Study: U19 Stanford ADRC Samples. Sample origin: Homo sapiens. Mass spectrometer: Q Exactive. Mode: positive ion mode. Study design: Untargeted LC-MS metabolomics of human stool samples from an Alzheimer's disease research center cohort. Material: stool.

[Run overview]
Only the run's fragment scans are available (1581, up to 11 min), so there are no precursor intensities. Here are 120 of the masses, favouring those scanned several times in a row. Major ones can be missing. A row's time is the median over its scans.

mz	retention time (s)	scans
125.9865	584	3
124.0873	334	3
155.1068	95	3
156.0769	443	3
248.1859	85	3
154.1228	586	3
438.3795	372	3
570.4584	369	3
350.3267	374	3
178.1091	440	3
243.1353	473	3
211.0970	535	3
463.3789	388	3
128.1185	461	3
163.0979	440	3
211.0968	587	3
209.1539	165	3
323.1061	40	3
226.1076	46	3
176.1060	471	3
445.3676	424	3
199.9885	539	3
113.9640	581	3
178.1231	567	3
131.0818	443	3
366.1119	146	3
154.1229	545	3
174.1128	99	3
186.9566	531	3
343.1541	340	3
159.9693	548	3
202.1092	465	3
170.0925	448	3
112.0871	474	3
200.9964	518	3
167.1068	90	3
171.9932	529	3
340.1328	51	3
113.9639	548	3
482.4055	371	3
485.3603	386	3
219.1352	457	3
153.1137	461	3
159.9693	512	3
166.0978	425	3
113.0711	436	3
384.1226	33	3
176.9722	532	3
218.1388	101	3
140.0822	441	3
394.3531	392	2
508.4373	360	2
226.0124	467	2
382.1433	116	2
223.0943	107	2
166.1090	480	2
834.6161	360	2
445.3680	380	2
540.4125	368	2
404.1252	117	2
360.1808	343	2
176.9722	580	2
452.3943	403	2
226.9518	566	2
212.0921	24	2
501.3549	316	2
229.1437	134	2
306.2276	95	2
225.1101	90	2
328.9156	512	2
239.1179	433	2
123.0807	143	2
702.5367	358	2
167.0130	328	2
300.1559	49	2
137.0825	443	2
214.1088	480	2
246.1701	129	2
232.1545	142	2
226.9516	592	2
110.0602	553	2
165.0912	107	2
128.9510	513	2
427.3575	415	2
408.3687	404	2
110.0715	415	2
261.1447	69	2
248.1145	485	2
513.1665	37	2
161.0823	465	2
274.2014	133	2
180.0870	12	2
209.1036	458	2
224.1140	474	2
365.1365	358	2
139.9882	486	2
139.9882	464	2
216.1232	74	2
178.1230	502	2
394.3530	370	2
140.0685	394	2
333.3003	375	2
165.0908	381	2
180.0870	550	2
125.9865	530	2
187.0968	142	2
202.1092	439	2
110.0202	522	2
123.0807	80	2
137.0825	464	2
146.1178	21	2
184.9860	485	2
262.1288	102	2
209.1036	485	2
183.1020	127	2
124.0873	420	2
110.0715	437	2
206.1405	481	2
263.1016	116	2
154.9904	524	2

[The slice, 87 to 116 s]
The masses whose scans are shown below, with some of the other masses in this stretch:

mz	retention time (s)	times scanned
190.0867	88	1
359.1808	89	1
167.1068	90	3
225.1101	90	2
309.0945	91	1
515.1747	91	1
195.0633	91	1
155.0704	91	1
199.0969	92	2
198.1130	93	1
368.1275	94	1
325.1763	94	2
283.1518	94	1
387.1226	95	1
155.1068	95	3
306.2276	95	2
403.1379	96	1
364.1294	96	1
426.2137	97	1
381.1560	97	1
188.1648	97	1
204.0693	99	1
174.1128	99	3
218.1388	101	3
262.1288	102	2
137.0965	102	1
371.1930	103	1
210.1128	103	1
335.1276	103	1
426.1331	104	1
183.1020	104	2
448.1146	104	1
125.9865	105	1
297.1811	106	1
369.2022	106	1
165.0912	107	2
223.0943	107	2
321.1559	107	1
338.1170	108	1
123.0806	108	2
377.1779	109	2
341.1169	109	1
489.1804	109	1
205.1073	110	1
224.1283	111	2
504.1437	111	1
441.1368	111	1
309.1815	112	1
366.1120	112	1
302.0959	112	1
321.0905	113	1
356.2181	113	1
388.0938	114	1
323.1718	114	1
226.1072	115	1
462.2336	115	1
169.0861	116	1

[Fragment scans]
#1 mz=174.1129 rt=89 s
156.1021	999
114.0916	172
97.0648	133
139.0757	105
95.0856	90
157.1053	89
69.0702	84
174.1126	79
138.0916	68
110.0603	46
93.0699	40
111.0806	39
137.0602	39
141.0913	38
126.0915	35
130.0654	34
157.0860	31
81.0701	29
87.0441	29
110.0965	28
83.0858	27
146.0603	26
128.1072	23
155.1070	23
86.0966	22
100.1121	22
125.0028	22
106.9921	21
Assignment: Ion formula C8H16NO3+; adduct and structure open. Confidence 1.00.
Fragment ions: 174.1126 C8H16NO3+ precursor | 156.1021 C8H14NO2+ | 139.0757 C8H11O2+ | 138.0916 C8H12NO+ | 114.0916 C6H12NO+ | 110.0603 C6H8NO+ | 97.0648 C6H9O+ | 95.0856 C7H11+ | 69.0702 C5H9+

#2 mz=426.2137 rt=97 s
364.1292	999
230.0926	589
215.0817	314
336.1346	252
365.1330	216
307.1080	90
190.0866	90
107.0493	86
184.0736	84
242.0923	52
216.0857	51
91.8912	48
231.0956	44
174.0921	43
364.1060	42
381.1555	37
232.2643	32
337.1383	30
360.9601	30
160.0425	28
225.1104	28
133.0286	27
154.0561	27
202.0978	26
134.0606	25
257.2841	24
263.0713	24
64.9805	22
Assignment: Likely formula C22H27N5O4 ([M+H]+, ion C22H28N5O4+). Some main peaks are unassigned, so the spectrum may be mixed.

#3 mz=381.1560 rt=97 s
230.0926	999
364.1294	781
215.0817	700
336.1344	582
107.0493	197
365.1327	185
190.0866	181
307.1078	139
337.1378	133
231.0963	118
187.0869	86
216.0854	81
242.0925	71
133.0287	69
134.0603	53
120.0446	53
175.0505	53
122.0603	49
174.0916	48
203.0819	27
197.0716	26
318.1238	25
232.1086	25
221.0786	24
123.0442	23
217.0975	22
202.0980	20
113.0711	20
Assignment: Likely formula C20H20N4O4 ([M+H]+, ion C20H21N4O4+). Confidence 0.86.
Fragment ions: 364.1294 C20H18N3O4+ | 336.1344 C19H18N3O3+ | 307.1078 C18H15N2O3+ | 242.0925 C13H12N3O2+ | 230.0926 C12H12N3O2+ | 215.0817 C12H11N2O2+ | 190.0866 C11H12NO2+ | 187.0869 C11H11N2O+ | 175.0505 C9H7N2O2+ | 174.0916 C11H12NO+ | 134.0603 C8H8NO+ | 133.0287 C8H5O2+ | 122.0603 C7H8NO+ | 120.0446 C7H6NO+ | 107.0493 C7H7O+

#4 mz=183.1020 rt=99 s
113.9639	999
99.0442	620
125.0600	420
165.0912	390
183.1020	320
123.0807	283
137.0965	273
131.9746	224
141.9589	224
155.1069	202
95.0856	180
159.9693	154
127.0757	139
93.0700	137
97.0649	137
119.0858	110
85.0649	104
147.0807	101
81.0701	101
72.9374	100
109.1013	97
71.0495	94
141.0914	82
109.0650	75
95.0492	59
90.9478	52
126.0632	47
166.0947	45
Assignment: Likely formula C10H14O3 ([M+H]+, ion C10H15O3+). Confidence 0.85.
Fragment ions: 183.1020 C10H15O3+ precursor | 165.0912 C10H13O2+ | 155.1069 C9H15O2+ | 147.0807 C10H11O+ | 141.0914 C8H13O2+ | 137.0965 C9H13O+ | 127.0757 C7H11O2+ | 125.0600 C7H9O2+ | 123.0807 C8H11O+ | 119.0858 C9H11+ | 109.1013 C8H13+ | 109.0650 C7H9O+ | 99.0442 C5H7O2+ | 97.0649 C6H9O+ | 95.0856 C7H11+ | 95.0492 C6H7O+ | 93.0700 C7H9+ | 85.0649 C5H9O+ | 81.0701 C6H9+ | 71.0495 C4H7O+

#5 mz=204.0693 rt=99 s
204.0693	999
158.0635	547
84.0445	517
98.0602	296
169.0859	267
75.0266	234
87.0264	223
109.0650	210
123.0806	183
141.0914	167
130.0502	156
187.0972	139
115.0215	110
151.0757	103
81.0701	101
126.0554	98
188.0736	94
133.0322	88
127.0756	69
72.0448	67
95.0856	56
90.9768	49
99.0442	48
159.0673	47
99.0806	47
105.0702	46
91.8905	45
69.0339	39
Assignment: Ion formula probably C8H14NO3S+. Confidence 0.84.
Fragment ions: 204.0693 C8H14NO3S+ precursor | 158.0635 C7H12NOS+ | 141.0914 C8H13O2+ | 133.0322 C5H9O2S+ | 130.0502 C5H8NO3+ | 127.0756 C7H11O2+ | 126.0554 C6H8NO2+ | 123.0806 C8H11O+ | 115.0215 C5H7OS+ | 109.0650 C7H9O+ | 105.0702 C8H9+ | 99.0806 C6H11O+ | 99.0442 C5H7O2+ | 98.0602 C5H8NO+ | 95.0856 C7H11+ | 87.0264 C4H7S+ | 84.0445 C4H6NO+ | 81.0701 C6H9+ | 75.0266 C3H7S+ | 72.0448 C3H6NO+ | 69.0339 C4H5O+

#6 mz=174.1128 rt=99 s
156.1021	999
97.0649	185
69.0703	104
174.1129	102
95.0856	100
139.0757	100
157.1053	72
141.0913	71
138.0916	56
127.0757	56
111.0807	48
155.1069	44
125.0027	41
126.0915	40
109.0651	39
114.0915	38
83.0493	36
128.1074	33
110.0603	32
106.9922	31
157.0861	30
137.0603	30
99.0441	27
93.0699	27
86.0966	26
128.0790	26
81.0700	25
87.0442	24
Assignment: Ion formula C8H16NO3+; adduct and structure open. Confidence 0.94.
Fragment ions: 174.1129 C8H16NO3+ precursor | 156.1021 C8H14NO2+ | 139.0757 C8H11O2+ | 138.0916 C8H12NO+ | 127.0757 C7H11O2+ | 126.0915 C7H12NO+ | 111.0807 C7H11O+ | 97.0649 C6H9O+ | 95.0856 C7H11+ | 69.0703 C5H9+

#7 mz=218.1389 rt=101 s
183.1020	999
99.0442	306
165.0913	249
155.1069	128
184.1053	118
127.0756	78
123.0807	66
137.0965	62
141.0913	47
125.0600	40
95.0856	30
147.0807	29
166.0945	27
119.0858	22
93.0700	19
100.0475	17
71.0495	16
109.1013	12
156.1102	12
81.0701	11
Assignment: Likely formula C10H16O4 ([M+NH4]+, ion C10H20NO4+). Confidence 0.99.
Ranked candidates for C10H16O4 [M+NH4]+: 0.18 6,9-dioxo-decanoic acid, CC(=O)CCC(=O)CCCCC(=O)O | 0.82 none of these
Fragment ions: 183.1020 C10H15O3+ | 165.0913 C10H13O2+ | 155.1069 C9H15O2+ | 141.0913 C8H13O2+ | 137.0965 C9H13O+ | 127.0756 C7H11O2+ | 123.0807 C8H11O+ | 99.0442 C5H7O2+

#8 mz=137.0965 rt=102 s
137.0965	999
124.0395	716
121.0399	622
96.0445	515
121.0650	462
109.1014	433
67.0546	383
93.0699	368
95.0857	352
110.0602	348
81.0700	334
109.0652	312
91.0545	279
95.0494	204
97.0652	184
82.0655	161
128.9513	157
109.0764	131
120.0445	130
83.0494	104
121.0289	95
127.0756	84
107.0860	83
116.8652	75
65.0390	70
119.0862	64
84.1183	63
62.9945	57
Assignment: Ion formula probably C9H13O+. Confidence 0.80.
Fragment ions: 137.0965 C9H13O+ precursor | 121.0650 C8H9O+ | 119.0862 C9H11+ | 109.1014 C8H13+ | 109.0652 C7H9O+ | 107.0860 C8H11+ | 97.0652 C6H9O+ | 95.0857 C7H11+ | 95.0494 C6H7O+ | 93.0699 C7H9+ | 91.0545 C7H7+ | 83.0494 C5H7O+ | 81.0700 C6H9+ | 67.0546 C5H7+ | 65.0390 C5H5+

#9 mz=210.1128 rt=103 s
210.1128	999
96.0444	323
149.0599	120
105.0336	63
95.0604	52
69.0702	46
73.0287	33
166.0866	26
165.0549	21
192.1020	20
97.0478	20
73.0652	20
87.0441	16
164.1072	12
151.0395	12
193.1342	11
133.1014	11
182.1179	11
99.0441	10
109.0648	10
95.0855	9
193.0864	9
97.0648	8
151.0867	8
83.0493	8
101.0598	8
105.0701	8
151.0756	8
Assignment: Ion formula C11H16NO3+; adduct and structure open. Confidence 0.98.
Fragment ions: 210.1128 C11H16NO3+ precursor | 192.1020 C11H14NO2+ | 166.0866 C9H12NO2+ | 165.0549 C9H9O3+ | 149.0599 C9H9O2+ | 105.0336 C7H5O+ | 96.0444 C5H6NO+ | 87.0441 C4H7O2+ | 73.0652 C4H9O+ | 73.0287 C3H5O2+ | 69.0702 C5H9+

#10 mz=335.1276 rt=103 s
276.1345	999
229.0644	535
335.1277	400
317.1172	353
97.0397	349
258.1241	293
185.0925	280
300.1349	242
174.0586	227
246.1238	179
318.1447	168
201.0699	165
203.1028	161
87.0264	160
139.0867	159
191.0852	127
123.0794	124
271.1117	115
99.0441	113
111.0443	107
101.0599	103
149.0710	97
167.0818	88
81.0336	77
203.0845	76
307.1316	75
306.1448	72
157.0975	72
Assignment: Mass differences fit H2O to 317.1172, CH2O2 + H2O to 271.1117. Small ions: 167.0818 C8H11N2O2+, 157.0975 C7H13N2O2+, 139.0867 C7H11N2O+, 111.0443 C6H7O2+, 101.0599 C5H9O2+, 99.0441 C5H7O2+, 97.0397 C4H5N2O+, 81.0336 C5H5O+.

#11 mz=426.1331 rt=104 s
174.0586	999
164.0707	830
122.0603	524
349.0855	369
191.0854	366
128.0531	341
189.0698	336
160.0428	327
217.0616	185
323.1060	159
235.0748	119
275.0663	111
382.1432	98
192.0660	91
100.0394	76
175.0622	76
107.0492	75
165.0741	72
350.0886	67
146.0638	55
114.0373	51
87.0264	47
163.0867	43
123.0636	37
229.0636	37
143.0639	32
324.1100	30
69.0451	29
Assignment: Likely formula C18H23N3O7S ([M+H]+, ion C18H24N3O7S+). Confidence 0.99. Class: Carboxylic acids and derivatives.
Ranked candidates for C18H23N3O7S [M+H]+: 0.09 CC(=O)NC(C(=O)NC(C(=O)O)C1NC(C(=O)O)C(C)(C)S1)c1ccc(O)cc1 (in silico) | 0.04 CC(=O)NC(C(=O)NC(C=NC(C(=O)O)C(C)(C)S)C(=O)O)c1ccc(O)cc1 (in silico) | 0.87 none of these
Fragment ions: 382.1432 C17H24N3O5S+ | 349.0855 C16H17N2O5S+ | 323.1060 C15H19N2O4S+ | 275.0663 C13H11N2O5+ | 217.0616 C11H9N2O3+ | 192.0660 C10H10NO3+ | 174.0586 C7H12NO2S+ | 164.0707 C9H10NO2+ | 163.0867 C9H11N2O+ | 160.0428 C6H10NO2S+ | 146.0638 C6H12NOS+ | 128.0531 C6H10NS+ | 122.0603 C7H8NO+ | 114.0373 C5H8NS+ | 107.0492 C7H7O+ | 100.0394 C4H6NO2+ | 87.0264 C4H7S+

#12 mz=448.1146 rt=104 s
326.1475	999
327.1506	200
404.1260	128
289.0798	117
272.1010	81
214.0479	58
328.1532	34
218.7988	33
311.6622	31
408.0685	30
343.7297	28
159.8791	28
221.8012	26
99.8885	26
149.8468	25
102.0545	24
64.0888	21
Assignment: Comes out with scan 11, and the two masses fit one molecule, C18H23N3O7S, as [M+H]+ there and [M+Na]+ here. So this ion is probably C18H23N3NaO7S+.
Fragment ions: 404.1260 C17H23N3NaO5S+ | 326.1475 C16H21N3NaO3+ | 289.0798 C12H14N2NaO5+ | 272.1010 C12H15N3NaO3+ | 214.0479 C10H9NNaO3+

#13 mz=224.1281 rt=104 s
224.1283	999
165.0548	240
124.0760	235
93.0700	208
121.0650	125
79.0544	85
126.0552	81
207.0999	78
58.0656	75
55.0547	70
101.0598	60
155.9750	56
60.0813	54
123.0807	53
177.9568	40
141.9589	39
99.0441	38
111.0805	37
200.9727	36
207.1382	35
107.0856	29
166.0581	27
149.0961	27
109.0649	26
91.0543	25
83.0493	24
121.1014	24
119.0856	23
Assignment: Ion formula C12H18NO3+; adduct and structure open. Confidence 0.98.
Fragment ions: 224.1283 C12H18NO3+ precursor | 165.0548 C9H9O3+ | 149.0961 C10H13O+ | 126.0552 C6H8NO2+ | 124.0760 C7H10NO+ | 123.0807 C8H11O+ | 121.1014 C9H13+ | 121.0650 C8H9O+ | 119.0856 C9H11+ | 111.0805 C7H11O+ | 109.0649 C7H9O+ | 107.0856 C8H11+ | 101.0598 C5H9O2+ | 99.0441 C5H7O2+ | 93.0700 C7H9+ | 91.0543 C7H7+ | 83.0493 C5H7O+ | 79.0544 C6H7+ | 60.0813 C3H10N+ | 58.0656 C3H8N+ | 55.0547 C4H7+

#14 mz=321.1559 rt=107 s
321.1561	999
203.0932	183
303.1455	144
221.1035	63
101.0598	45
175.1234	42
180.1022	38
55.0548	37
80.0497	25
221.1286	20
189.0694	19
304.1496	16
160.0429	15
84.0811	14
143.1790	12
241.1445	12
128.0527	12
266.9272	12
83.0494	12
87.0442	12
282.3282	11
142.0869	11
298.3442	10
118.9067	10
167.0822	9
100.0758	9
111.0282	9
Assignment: Likely formula C15H20N4O4 ([M+H]+, ion C15H21N4O4+). Confidence 0.70.
Fragment ions: 321.1561 C15H21N4O4+ precursor | 303.1455 C15H19N4O3+ | 221.1286 C12H17N2O2+ | 221.1035 C10H13N4O2+ | 203.0932 C10H11N4O+ | 180.1022 C10H14NO2+ | 175.1234 C11H15N2+ | 167.0822 C8H11N2O2+ | 142.0869 C7H12NO2+ | 101.0598 C5H9O2+ | 100.0758 C5H10NO+ | 87.0442 C4H7O2+ | 84.0811 C5H10N+ | 83.0494 C5H7O+ | 80.0497 C5H6N+ | 55.0548 C4H7+

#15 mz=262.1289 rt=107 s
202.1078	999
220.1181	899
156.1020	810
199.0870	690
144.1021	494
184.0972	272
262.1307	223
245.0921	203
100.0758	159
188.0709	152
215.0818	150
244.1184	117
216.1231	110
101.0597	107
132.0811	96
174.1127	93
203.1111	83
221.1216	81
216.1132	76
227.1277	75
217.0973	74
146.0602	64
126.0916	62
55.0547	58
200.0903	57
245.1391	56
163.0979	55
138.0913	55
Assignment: Likely formula C11H19NO6 ([M+H]+, ion C11H20NO6+). Confidence 0.96. Class: Carboxylic acids and derivatives.
Fragment ions: 262.1307 C11H20NO6+ precursor | 244.1184 C11H18NO5+ | 220.1181 C9H18NO5+ | 216.1231 C10H18NO4+ | 202.1078 C9H16NO4+ | 184.0972 C9H14NO3+ | 174.1127 C8H16NO3+ | 156.1020 C8H14NO2+ | 146.0602 C9H8NO+ | 144.1021 C7H14NO2+ | 138.0913 C8H12NO+ | 132.0811 C9H10N+ | 126.0916 C7H12NO+ | 101.0597 C5H9O2+ | 100.0758 C5H10NO+ | 55.0547 C4H7+

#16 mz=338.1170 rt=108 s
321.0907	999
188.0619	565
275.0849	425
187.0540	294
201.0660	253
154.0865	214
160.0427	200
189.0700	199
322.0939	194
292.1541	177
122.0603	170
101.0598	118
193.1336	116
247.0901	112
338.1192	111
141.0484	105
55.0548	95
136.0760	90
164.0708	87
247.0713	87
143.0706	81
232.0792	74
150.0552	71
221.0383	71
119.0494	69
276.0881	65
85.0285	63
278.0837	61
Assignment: Likely formula C15H19N3O4S ([M+H]+, ion C15H20N3O4S+). Confidence 0.84.
Fragment ions: 338.1192 C15H20N3O4S+ precursor | 321.0907 C15H17N2O4S+ | 278.0837 C14H16NO3S+ | 275.0849 C14H15N2O2S+ | 247.0901 C13H15N2OS+ | 247.0713 C12H11N2O4+ | 232.0792 C13H14NOS+ | 221.0383 C10H9N2O2S+ | 201.0660 C11H9N2O2+ | 193.1336 C11H17N2O+ | 189.0700 C7H13N2O2S+ | 187.0540 C7H11N2O2S+ | 164.0708 C9H10NO2+ | 160.0427 C6H10NO2S+ | 154.0865 C8H12NO2+ | 150.0552 C8H8NO2+ | 143.0706 C7H11O3+ | 141.0484 C6H9N2S+ | 136.0760 C8H10NO+ | 122.0603 C7H8NO+ | 119.0494 C8H7O+ | 101.0598 C5H9O2+ | 85.0285 C4H5O2+ | 55.0548 C4H7+

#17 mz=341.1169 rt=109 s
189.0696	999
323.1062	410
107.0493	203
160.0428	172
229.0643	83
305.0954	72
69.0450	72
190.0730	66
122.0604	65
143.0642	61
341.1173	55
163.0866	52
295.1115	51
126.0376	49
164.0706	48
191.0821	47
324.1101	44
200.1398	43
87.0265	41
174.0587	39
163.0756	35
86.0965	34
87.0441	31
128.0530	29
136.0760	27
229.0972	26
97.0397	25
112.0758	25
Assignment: Likely formula C15H20N2O5S ([M+H]+, ion C15H21N2O5S+). Confidence 0.93.
Fragment ions: 341.1173 C15H21N2O5S+ precursor | 323.1062 C15H19N2O4S+ | 305.0954 C15H17N2O3S+ | 295.1115 C14H19N2O3S+ | 229.0643 C9H13N2O3S+ | 191.0821 C10H11N2O2+ | 189.0696 C7H13N2O2S+ | 164.0706 C9H10NO2+ | 163.0866 C9H11N2O+ | 160.0428 C6H10NO2S+ | 143.0642 C6H11N2S+ | 126.0376 C6H8NS+ | 122.0604 C7H8NO+ | 107.0493 C7H7O+ | 87.0265 C4H7S+ | 69.0450 C3H5N2+

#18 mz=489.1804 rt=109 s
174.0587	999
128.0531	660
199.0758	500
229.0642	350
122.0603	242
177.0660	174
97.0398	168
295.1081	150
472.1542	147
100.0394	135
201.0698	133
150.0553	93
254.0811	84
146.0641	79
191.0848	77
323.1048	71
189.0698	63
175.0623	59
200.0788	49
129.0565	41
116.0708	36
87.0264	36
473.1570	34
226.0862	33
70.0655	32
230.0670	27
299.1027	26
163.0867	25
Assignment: Formula candidates: C23H29N4O6S+, score 0.75. Top candidate: [M+H]+ of C23H28N4O6S. Assuming C23H29N4O6S+: assigned product ions: 472.1542 C23H26N3O6S+, 191.0848 C7H15N2O2S+, 177.0660 C9H9N2O2+, 174.0587 C7H12NO2S+, 150.0553 C8H8NO2+, 146.0641 C6H12NOS+, 128.0531 C6H10NS+, 122.0603 C7H8NO+, 100.0394 C4H6NO2+, 97.0398 C4H5N2O+. Mass differences fit NH3 to 472.1542.

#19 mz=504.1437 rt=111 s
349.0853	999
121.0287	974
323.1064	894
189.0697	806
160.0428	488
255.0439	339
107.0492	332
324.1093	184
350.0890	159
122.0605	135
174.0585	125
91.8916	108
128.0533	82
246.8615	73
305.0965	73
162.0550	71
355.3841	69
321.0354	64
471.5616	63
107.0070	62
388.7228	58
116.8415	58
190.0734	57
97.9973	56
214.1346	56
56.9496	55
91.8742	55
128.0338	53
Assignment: Formula candidates: C23H26N3O8S+, score 0.26. Small ions: 128.0338 C5H6NO3+, 122.0605 C7H8NO+, 107.0492 C7H7O+.

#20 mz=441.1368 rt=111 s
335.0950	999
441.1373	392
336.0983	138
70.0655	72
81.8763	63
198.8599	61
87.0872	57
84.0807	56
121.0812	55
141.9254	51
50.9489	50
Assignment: Small ions: 84.0807 C5H10N+, 70.0655 C4H8N+.

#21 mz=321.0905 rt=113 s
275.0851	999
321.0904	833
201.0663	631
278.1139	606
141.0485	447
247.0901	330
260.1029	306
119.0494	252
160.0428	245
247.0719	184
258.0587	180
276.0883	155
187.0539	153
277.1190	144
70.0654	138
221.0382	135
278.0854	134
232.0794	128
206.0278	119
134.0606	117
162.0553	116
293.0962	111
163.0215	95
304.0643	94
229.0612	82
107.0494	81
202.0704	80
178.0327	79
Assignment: Likely formula C15H16N2O4S ([M+H]+, ion C15H17N2O4S+). Confidence 0.82.
Ranked candidates for C15H16N2O4S [M+H]+: 0.12 6beta-[(p-hydroxybenzylidene)amino]penicillanic acid, CC1(C)SC2C(N=Cc3ccc(O)cc3)C(=O)N2C1C(=O)O | 0.03 CC1(C)SC2C(N=Cc3ccccc3O)C(=O)N2C1C(=O)O | 0.85 none of these
Fragment ions: 321.0904 C15H17N2O4S+ precursor | 304.0643 C15H14NO4S+ | 293.0962 C14H17N2O3S+ | 278.0854 C14H16NO3S+ | 277.1190 C14H17N2O4+ | 275.0851 C14H15N2O2S+ | 258.0587 C14H12NO2S+ | 247.0901 C13H15N2OS+ | 247.0719 C12H11N2O4+ | 232.0794 C13H14NOS+ | 229.0612 C12H9N2O3+ | 221.0382 C10H9N2O2S+ | 206.0278 C10H8NO2S+ | 201.0663 C11H9N2O2+ | 187.0539 C7H11N2O2S+ | 178.0327 C9H8NOS+ | 163.0215 C9H7OS+ | 162.0553 C9H8NO2+ | 160.0428 C6H10NO2S+ | 141.0485 C6H9N2S+ | 134.0606 C8H8NO+ | 119.0494 C8H7O+ | 107.0494 C7H7O+ | 70.0654 C4H8N+

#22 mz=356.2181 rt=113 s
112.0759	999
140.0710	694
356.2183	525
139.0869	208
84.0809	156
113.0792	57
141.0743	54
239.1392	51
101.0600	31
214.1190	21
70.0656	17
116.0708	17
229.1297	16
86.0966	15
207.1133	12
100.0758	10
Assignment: Likely formula C17H29N3O5 ([M+H]+, ion C17H30N3O5+). Confidence 0.98.
Fragment ions: 356.2183 C17H30N3O5+ precursor | 239.1392 C12H19N2O3+ | 140.0710 C7H10NO2+ | 139.0869 C7H11N2O+ | 112.0759 C6H10NO+ | 84.0809 C5H10N+

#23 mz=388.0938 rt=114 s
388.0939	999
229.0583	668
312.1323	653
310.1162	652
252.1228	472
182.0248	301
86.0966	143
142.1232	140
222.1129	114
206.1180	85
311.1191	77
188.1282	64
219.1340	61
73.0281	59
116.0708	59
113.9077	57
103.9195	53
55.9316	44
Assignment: [M+Na]+ of C16H19N3O5S; a weak lead is Amoxicillin, CC1(C)SC2C(NC(=O)C(N)c3ccc(O)cc3)C(=O)N2C1C(=O)O or something close to it. Confidence 0.63.
Ranked candidates for C16H19N3O5S [M+Na]+: 0.43 Amoxicillin, CC1(C)SC2C(NC(=O)C(N)c3ccc(O)cc3)C(=O)N2C1C(=O)O | 0.07 CC1(C)SC2C(NC(=O)C(N)c3cccc(O)c3)C(=O)N2C1C(=O)O | 0.05 amoxicillin diketopiperazine, CC1(C)SC(C2NC(=O)C(c3ccc(O)cc3)NC2=O)NC1C(=O)O | 0.45 none of these
Fragment ions: 388.0939 C16H19N3NaO5S+ precursor | 312.1323 C15H19N3NaO3+ | 310.1162 C15H17N3NaO3+ | 252.1228 C13H18NO4+ | 229.0583 C10H10N2NaO3+ | 222.1129 C12H16NO3+ | 206.1180 C12H16NO2+ | 142.1232 C8H16NO+ | 116.0708 C5H10NO2+ | 86.0966 C5H12N+ | 73.0281 C3H5O2+

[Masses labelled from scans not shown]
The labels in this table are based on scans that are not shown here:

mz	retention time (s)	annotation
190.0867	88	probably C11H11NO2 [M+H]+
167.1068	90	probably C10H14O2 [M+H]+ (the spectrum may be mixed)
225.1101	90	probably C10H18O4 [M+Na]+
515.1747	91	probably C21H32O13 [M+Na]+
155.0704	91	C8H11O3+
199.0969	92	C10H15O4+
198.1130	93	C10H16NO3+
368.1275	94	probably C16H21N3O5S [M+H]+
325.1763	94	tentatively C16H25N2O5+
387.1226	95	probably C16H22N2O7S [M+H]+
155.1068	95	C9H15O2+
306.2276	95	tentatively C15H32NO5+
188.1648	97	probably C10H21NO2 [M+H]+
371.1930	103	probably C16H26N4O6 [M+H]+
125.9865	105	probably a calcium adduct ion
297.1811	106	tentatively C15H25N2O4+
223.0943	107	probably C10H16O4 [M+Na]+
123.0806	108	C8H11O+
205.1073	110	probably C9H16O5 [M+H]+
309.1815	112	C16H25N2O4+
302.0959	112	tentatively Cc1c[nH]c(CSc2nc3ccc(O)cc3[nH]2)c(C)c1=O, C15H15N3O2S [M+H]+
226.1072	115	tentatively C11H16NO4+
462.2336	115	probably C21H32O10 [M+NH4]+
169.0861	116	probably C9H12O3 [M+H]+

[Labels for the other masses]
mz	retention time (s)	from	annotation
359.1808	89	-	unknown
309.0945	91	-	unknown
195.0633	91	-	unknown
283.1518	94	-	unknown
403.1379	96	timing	probably [M+Na]+ of the molecule that gives 381.1560 (C20H20N4O4)
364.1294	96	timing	probably [M+H-NH3]+ of the molecule that gives 381.1560 (C20H20N4O4)
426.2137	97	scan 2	probably C22H27N5O4 [M+H]+ (the spectrum may be mixed)
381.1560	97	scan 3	probably C20H20N4O4 [M+H]+
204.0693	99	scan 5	tentatively C8H14NO3S+
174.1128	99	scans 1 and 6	C8H16NO3+
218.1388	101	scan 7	probably C10H16O4 [M+NH4]+
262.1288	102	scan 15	probably C11H19NO6 [M+H]+
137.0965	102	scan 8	tentatively C9H13O+
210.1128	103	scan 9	C11H16NO3+
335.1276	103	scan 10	unknown
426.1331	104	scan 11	probably C18H23N3O7S [M+H]+
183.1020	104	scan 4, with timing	probably [M+H-H2O]+ of the molecule that gives 218.1388 (C10H16O4)
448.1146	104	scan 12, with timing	probably [M+Na]+ of the molecule that gives 426.1331 (C18H23N3O7S)
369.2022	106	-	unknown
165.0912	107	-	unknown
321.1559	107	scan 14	probably C15H20N4O4 [M+H]+
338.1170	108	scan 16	probably C15H19N3O4S [M+H]+
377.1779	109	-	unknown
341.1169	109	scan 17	probably C15H20N2O5S [M+H]+
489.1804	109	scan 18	unknown
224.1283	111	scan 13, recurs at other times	C12H18NO3+ (perhaps background, or a peak's tail)
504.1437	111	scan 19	unknown
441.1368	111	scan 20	unknown
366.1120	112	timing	probably [M+H]+ of the molecule that gives 388.0938 (tentatively Amoxicillin or an isomer)
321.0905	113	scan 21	probably C15H16N2O4S [M+H]+
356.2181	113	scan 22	probably C17H29N3O5 [M+H]+
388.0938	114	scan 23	tentatively Amoxicillin or an isomer, C16H19N3O5S [M+Na]+
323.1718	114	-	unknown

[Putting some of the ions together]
- At 97 s, 3 masses probably come from one molecule, C20H20N4O4: 381.1560 [M+H]+, 403.1379 [M+Na]+ and 364.1294 [M+H-NH3]+.
- At 101 s, 2 masses probably come from one molecule, C10H16O4: 218.1388 [M+NH4]+ and 183.1020 [M+H-H2O]+.
- At 104 s, 2 masses probably come from one molecule, C18H23N3O7S: 426.1331 [M+H]+ and 448.1146 [M+Na]+.
- At 114 s, 2 masses probably come from one molecule, tentatively Amoxicillin or an isomer (C16H19N3O5S): 388.0938 [M+Na]+ and 366.1120 [M+H]+.